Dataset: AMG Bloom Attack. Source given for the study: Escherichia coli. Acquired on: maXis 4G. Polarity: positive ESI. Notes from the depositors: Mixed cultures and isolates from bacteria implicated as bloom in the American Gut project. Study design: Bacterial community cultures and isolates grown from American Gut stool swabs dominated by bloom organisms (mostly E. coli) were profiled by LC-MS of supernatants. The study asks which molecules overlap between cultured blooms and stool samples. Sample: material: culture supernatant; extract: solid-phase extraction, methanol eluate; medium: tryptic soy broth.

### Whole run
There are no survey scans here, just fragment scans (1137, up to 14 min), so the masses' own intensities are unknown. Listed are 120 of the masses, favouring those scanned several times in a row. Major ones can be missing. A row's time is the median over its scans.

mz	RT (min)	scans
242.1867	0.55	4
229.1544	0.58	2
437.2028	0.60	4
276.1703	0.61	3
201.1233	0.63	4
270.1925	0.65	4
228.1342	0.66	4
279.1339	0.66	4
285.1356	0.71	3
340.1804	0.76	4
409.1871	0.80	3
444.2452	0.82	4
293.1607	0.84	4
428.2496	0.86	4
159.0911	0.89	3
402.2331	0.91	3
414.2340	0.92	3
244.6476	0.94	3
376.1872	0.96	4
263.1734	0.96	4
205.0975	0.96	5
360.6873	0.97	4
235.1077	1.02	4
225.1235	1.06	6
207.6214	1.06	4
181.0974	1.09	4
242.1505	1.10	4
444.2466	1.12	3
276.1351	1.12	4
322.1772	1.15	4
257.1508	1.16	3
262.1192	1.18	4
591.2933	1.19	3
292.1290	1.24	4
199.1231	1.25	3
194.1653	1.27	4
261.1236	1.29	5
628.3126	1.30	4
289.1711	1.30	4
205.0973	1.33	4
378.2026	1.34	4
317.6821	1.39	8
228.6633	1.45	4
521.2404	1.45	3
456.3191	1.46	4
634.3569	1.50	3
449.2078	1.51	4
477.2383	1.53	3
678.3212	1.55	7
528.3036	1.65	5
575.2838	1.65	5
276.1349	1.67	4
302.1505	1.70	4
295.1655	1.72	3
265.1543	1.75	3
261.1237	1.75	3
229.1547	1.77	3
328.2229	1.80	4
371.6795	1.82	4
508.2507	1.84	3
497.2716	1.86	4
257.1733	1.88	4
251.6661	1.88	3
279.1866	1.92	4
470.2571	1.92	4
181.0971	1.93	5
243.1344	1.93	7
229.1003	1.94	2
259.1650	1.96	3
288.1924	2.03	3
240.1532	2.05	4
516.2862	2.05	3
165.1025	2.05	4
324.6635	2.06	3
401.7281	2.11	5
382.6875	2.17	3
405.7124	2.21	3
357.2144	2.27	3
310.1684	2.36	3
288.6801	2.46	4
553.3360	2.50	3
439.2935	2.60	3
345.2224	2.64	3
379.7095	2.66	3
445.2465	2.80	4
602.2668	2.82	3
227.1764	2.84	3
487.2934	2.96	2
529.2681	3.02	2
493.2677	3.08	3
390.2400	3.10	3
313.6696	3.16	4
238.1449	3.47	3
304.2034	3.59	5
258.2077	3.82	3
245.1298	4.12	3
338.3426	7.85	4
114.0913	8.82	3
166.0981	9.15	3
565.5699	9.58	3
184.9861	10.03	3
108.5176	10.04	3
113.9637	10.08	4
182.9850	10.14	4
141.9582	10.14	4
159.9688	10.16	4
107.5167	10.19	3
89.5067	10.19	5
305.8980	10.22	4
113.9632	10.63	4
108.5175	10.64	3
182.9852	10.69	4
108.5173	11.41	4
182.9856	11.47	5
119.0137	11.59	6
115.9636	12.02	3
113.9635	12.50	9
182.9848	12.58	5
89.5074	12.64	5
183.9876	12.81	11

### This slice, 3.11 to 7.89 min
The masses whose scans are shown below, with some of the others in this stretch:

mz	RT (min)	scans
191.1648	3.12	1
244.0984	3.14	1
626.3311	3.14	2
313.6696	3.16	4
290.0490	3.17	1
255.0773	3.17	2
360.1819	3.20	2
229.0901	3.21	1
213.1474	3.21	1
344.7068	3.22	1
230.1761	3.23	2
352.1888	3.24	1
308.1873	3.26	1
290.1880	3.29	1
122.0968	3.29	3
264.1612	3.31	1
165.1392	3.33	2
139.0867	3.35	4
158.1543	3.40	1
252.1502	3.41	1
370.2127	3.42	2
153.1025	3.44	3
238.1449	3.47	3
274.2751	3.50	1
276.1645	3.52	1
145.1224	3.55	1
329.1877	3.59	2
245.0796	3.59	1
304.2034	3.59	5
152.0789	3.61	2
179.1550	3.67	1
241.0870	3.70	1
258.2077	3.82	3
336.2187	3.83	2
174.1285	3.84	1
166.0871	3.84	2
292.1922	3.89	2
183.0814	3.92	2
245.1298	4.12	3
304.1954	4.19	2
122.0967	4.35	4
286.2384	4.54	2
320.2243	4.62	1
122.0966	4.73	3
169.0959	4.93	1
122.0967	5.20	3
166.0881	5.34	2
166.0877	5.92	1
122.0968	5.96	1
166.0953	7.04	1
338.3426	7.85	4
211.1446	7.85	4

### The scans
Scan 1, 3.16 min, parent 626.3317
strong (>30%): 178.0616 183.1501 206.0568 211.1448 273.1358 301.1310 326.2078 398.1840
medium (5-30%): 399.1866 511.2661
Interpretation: Likely formula C31H43N7O7 ([M+H]+, ion C31H44N7O7+). (p = 0.96). Class: Carboxylic acids and derivatives.
Peak assignments: m/z 178.0616 C8H8N3O2+; m/z 183.1501 C10H19N2O+; m/z 206.0568 C9H8N3O3+; m/z 211.1448 C11H19N2O2+; m/z 398.1840 C20H24N5O4+

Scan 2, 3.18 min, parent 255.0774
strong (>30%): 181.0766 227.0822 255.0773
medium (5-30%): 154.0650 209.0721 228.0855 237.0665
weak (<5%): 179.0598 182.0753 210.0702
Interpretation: Ion formula C14H11N2O3+; adduct and structure open. (p = 1.00).
Peak assignments: m/z 154.0650 C11H8N+; m/z 179.0598 C12H7N2+ loss of C2H4O3; m/z 181.0766 C12H9N2+ loss of C2H2O3; m/z 209.0721 C13H9N2O+ loss of CH2O2; m/z 227.0822 C13H11N2O2+ loss of CO; m/z 237.0665 C14H9N2O2+ loss of H2O; m/z 255.0773 C14H11N2O3+ (precursor)

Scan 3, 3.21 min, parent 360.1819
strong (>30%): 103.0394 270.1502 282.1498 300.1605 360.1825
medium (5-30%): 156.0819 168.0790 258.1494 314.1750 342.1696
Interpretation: Likely formula C20H25NO5 ([M+H]+, ion C20H26NO5+). (p = 0.95).
Peak assignments: m/z 103.0394 C4H7O3+; m/z 156.0819 C11H10N+; m/z 168.0790 C12H10N+; m/z 258.1494 C16H20NO2+; m/z 270.1502 C17H20NO2+ loss of C3H6O3; m/z 282.1498 C18H20NO2+ loss of C2H6O3; m/z 300.1605 C18H22NO3+ loss of C2H4O2; m/z 314.1750 C19H24NO3+ loss of CH2O2; m/z 342.1696 C20H24NO4+ loss of H2O; m/z 360.1825 C20H26NO5+ (precursor)

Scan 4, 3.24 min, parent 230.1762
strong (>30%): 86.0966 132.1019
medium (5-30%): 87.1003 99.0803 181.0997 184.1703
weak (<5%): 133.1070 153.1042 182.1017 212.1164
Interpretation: Likely formula C12H23NO3 ([M+H]+, ion C12H24NO3+). (p = 0.99). Class: Carboxylic acids and derivatives.
Peak assignments: m/z 86.0966 C5H12N+; m/z 99.0803 C6H11O+; m/z 132.1019 C6H14NO2+ loss of C6H10O; m/z 184.1703 C11H22NO+ loss of CH2O2

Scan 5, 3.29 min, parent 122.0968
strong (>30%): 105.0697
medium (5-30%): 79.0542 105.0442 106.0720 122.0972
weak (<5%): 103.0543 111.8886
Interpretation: Ion formula C8H12N+; adduct and structure open. (p = 1.00). Class: Benzene and substituted derivatives.
Peak assignments: m/z 79.0542 C6H7+ loss of C2H5N; m/z 105.0697 C8H9+ loss of NH3; m/z 122.0972 C8H12N+ (precursor)

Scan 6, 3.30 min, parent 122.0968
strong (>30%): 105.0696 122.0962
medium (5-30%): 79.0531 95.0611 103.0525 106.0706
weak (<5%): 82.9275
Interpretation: Ion formula C8H12N+; adduct and structure open. (p = 1.00). Class: Benzene and substituted derivatives.
Peak assignments: m/z 79.0531 C6H7+ loss of C2H5N; m/z 105.0696 C8H9+ loss of NH3; m/z 122.0962 C8H12N+ (precursor)

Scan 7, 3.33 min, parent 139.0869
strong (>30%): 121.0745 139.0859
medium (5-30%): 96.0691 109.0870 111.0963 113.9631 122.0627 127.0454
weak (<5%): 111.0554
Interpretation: Likely formula C7H10N2O ([M+H]+, ion C7H11N2O+). (p = 0.96).
Peak assignments: m/z 111.0554 C5H7N2O+ loss of C2H4; m/z 121.0745 C7H9N2+ loss of H2O; m/z 139.0859 C7H11N2O+ (precursor)
Structure candidates for C7H10N2O [M+H]+, most likely first: 2-(1-aminoethylidene)-3-iminocyclopentan-1-one, CC(N)=C1C(=N)CCC1=O, p=12%; (4-amino-5-methyl-3-pyridinyl)methanol, Cc1cncc(CO)c1N, p=5%; something else, p=83%

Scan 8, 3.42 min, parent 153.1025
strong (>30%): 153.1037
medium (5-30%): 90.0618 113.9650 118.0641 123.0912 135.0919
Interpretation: Likely formula C8H12N2O ([M+H]+, ion C8H13N2O+). (p = 0.92).
Peak assignments: m/z 118.0641 C8H8N+ loss of H2O + NH3; m/z 123.0912 C7H11N2+ loss of CH2O; m/z 135.0919 C8H11N2+ loss of H2O; m/z 153.1037 C8H13N2O+ (precursor)
Structure candidates for C8H12N2O [M+H]+, most likely first: Cc1ccc(NN)cc1CO (in silico), p=7%; CCc1cncc(CCO)n1 (in silico), p=3%; CCc1cnc(CCO)cn1 (in silico), p=3%; something else, p=87%

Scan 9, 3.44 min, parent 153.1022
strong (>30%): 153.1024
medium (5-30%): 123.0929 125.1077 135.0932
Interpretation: Likely formula C8H12N2O ([M+H]+, ion C8H13N2O+). (p = 0.95).
Peak assignments: m/z 123.0929 C7H11N2+ loss of CH2O; m/z 125.1077 C7H13N2+ loss of CO; m/z 135.0932 C8H11N2+ loss of H2O; m/z 153.1024 C8H13N2O+ (precursor)
Structure candidates for C8H12N2O [M+H]+, most likely first: CCc1cncc(CCO)n1 (in silico), p=10%; Cc1cnc(CCO)c(C)n1 (in silico), p=4%; CCc1cnc(CCO)cn1 (in silico), p=4%; something else, p=82%

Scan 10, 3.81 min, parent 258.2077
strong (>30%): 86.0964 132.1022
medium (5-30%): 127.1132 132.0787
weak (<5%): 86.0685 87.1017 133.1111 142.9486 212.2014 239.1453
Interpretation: Likely formula C14H27NO3 ([M+H]+, ion C14H28NO3+). (p = 0.97). Class: Carboxylic acids and derivatives.
Peak assignments: m/z 86.0964 C5H12N+; m/z 127.1132 C8H15O+; m/z 132.1022 C6H14NO2+
Structure candidates for C14H27NO3 [M+H]+, most likely first: Leu-C8:0, CCCCCCCC(=O)NC(CC(C)C)C(=O)O, p=14%; 3-methyl-2-(octanoylamino)pentanoic acid, CCCCCCCC(=O)NC(C(=O)O)C(C)CC (in silico), p=6%; something else, p=80%

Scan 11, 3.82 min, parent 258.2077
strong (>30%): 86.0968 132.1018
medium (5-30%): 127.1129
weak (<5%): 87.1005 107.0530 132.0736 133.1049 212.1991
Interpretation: Likely formula C14H27NO3 ([M+H]+, ion C14H28NO3+). (p = 0.99). Class: Carboxylic acids and derivatives.
Peak assignments: m/z 86.0968 C5H12N+; m/z 127.1129 C8H15O+; m/z 132.1018 C6H14NO2+; m/z 212.1991 C13H26NO+ loss of CH2O2
Structure candidates for C14H27NO3 [M+H]+, most likely first: Leu-C8:0, CCCCCCCC(=O)NC(CC(C)C)C(=O)O, p=14%; 3-methyl-2-(octanoylamino)pentanoic acid, CCCCCCCC(=O)NC(C(=O)O)C(C)CC (in silico), p=6%; something else, p=80%

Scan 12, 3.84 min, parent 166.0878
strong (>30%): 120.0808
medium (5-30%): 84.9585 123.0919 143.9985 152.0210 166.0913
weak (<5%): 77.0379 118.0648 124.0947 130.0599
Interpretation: Likely formula C9H11NO2 ([M+H]+, ion C9H12NO2+). (p = 0.93).
Peak assignments: m/z 120.0808 C8H10N+ loss of CH2O2
Structure candidates for C9H11NO2 [M+H]+, most likely first: Phenylalanine, NC(Cc1ccccc1)C(=O)O, p=15%; something else, p=85%

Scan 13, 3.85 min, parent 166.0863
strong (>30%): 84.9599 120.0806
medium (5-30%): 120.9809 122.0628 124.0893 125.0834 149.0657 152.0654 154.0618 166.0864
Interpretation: Likely formula C9H11NO2 ([M+H]+, ion C9H12NO2+). (p = 0.94).
Peak assignments: m/z 120.0806 C8H10N+ loss of CH2O2; m/z 166.0864 C9H12NO2+ (precursor)
Structure candidates for C9H11NO2 [M+H]+, most likely first: Phenylalanine, NC(Cc1ccccc1)C(=O)O, p=11%; something else, p=89%

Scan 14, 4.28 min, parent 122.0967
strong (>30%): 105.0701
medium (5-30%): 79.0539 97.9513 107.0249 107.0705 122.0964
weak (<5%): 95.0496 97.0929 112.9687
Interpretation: Ion formula C8H12N+; adduct and structure open. (p = 1.00). Class: Benzene and substituted derivatives.
Peak assignments: m/z 79.0539 C6H7+ loss of C2H5N; m/z 105.0701 C8H9+ loss of NH3; m/z 122.0964 C8H12N+ (precursor)

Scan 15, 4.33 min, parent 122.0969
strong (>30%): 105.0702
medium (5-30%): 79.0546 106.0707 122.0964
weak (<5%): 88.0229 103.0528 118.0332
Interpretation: Ion formula C8H12N+; adduct and structure open. (p = 1.00). Class: Benzene and substituted derivatives.
Peak assignments: m/z 79.0546 C6H7+ loss of C2H5N; m/z 105.0702 C8H9+ loss of NH3; m/z 122.0964 C8H12N+ (precursor)

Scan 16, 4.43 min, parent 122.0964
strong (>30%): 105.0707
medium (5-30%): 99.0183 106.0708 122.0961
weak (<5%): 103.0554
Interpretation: Ion formula C8H12N+; adduct and structure open. (p = 1.00). Class: Benzene and substituted derivatives.
Peak assignments: m/z 105.0707 C8H9+ loss of NH3; m/z 122.0961 C8H12N+ (precursor)

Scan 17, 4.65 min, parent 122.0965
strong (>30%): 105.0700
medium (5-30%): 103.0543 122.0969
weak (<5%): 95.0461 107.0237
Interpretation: Ion formula C8H12N+; adduct and structure open. (p = 1.00). Class: Benzene and substituted derivatives.
Peak assignments: m/z 105.0700 C8H9+ loss of NH3; m/z 122.0969 C8H12N+ (precursor)

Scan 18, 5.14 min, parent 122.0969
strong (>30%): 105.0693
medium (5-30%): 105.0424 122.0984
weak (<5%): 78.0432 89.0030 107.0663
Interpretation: Ion formula C8H12N+; adduct and structure open. (p = 0.99). Class: Benzene and substituted derivatives.
Peak assignments: m/z 105.0693 C8H9+ loss of NH3

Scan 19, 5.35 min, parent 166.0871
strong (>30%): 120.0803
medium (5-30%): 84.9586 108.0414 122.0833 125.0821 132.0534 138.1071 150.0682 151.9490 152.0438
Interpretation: Likely formula C9H11NO2 ([M+H]+, ion C9H12NO2+). (p = 0.96).
Peak assignments: m/z 120.0803 C8H10N+ loss of CH2O2
Structure candidates for C9H11NO2 [M+H]+, most likely first: Phenylalanine, NC(Cc1ccccc1)C(=O)O, p=9%; 2,3,5,6-tetrahydro-1H-indole-2-carboxylic acid, O=C(O)C1CC2=CCCC=C2N1, p=5%; 4-ethenyl-5-methyl-3,4-dihydropyridine-6-carboxylic acid, C=CC1CC=NC(C(=O)O)=C1C, p=5%; Atrolactamide, CC(O)(C(N)=O)c1ccccc1, p=4%; something else, p=77%

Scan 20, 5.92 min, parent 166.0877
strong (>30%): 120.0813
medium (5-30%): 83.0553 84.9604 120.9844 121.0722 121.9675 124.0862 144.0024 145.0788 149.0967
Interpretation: Likely formula C9H11NO2 ([M+H]+, ion C9H12NO2+). (p = 0.92).
Peak assignments: m/z 120.0813 C8H10N+ loss of CH2O2
Structure candidates for C9H11NO2 [M+H]+, most likely first: Phenylalanine, NC(Cc1ccccc1)C(=O)O, p=22%; something else, p=78%

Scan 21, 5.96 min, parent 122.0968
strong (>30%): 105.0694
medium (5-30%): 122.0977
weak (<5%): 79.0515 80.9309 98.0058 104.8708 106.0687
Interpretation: Ion formula C8H12N+; adduct and structure open. (p = 1.00). Class: Benzene and substituted derivatives.
Peak assignments: m/z 105.0694 C8H9+ loss of NH3; m/z 122.0977 C8H12N+ (precursor)

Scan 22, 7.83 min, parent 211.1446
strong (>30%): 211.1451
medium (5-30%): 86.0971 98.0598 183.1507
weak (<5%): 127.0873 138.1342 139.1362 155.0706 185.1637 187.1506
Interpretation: Likely formula C11H18N2O2 ([M+H]+, ion C11H19N2O2+). (p = 0.95). Class: Carboxylic acids and derivatives.
Peak assignments: m/z 86.0971 C5H12N+; m/z 98.0598 C5H8NO+; m/z 127.0873 C6H11N2O+ loss of C5H8O; m/z 183.1507 C10H19N2O+ loss of CO; m/z 211.1451 C11H19N2O2+ (precursor)
Structure candidates for C11H18N2O2 [M+H]+, most likely first: Cyclo(proline-leucine), CC(C)CC1NC(=O)C2CCCN2C1=O, p=34%; CCCCC1NC(=O)C2CCCN2C1=O, p=4%; something else, p=62%

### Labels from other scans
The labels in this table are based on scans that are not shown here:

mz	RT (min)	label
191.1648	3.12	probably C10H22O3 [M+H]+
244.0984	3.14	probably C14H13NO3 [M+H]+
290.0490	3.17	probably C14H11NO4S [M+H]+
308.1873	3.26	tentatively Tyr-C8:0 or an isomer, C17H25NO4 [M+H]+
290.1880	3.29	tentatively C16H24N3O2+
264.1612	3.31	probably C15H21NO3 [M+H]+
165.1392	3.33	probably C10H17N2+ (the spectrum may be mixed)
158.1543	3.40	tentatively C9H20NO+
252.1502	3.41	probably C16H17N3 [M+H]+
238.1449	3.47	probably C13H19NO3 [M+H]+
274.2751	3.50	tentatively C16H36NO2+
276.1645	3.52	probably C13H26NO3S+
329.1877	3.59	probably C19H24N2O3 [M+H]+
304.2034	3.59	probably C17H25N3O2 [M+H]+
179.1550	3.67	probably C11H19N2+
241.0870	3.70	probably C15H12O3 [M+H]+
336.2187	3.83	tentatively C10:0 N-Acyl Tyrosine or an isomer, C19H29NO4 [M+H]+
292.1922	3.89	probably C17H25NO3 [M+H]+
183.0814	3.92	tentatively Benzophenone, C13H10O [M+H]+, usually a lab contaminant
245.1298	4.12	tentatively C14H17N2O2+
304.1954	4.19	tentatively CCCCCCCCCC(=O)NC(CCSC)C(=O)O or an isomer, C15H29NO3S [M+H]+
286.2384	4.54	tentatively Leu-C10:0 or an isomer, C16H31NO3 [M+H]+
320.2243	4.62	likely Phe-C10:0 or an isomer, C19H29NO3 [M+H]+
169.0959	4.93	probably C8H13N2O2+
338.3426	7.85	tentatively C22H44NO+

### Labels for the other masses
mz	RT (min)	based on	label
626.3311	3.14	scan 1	probably C31H43N7O7 [M+H]+
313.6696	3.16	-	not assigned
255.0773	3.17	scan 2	C14H11N2O3+
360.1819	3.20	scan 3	probably C20H25NO5 [M+H]+
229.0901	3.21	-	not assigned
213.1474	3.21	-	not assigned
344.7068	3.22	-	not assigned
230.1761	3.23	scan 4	probably C12H23NO3 [M+H]+
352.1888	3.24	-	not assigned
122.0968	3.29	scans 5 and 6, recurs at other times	C8H12N+ (perhaps background, or a peak's tail)
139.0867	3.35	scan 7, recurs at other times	probably C7H10N2O [M+H]+ (perhaps background, or a peak's tail)
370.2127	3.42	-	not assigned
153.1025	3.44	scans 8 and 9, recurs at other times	probably C8H12N2O [M+H]+ (perhaps background, or a peak's tail)
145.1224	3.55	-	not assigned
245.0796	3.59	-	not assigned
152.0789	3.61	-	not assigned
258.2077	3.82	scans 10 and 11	probably C14H27NO3 [M+H]+
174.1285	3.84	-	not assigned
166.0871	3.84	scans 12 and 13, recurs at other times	probably C9H11NO2 [M+H]+ (perhaps background, or a peak's tail)
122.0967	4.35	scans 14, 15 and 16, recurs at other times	C8H12N+ (perhaps background, or a peak's tail)
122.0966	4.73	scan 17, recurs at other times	C8H12N+ (perhaps background, or a peak's tail)
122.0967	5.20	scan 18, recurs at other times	C8H12N+ (perhaps background, or a peak's tail)
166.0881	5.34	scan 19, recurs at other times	probably C9H11NO2 [M+H]+ (perhaps background, or a peak's tail)
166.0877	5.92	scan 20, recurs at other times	probably C9H11NO2 [M+H]+ (perhaps background, or a peak's tail)
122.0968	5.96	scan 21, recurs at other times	C8H12N+ (perhaps background, or a peak's tail)
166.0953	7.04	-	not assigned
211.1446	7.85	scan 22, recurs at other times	probably C11H18N2O2 [M+H]+ (perhaps background, or a peak's tail)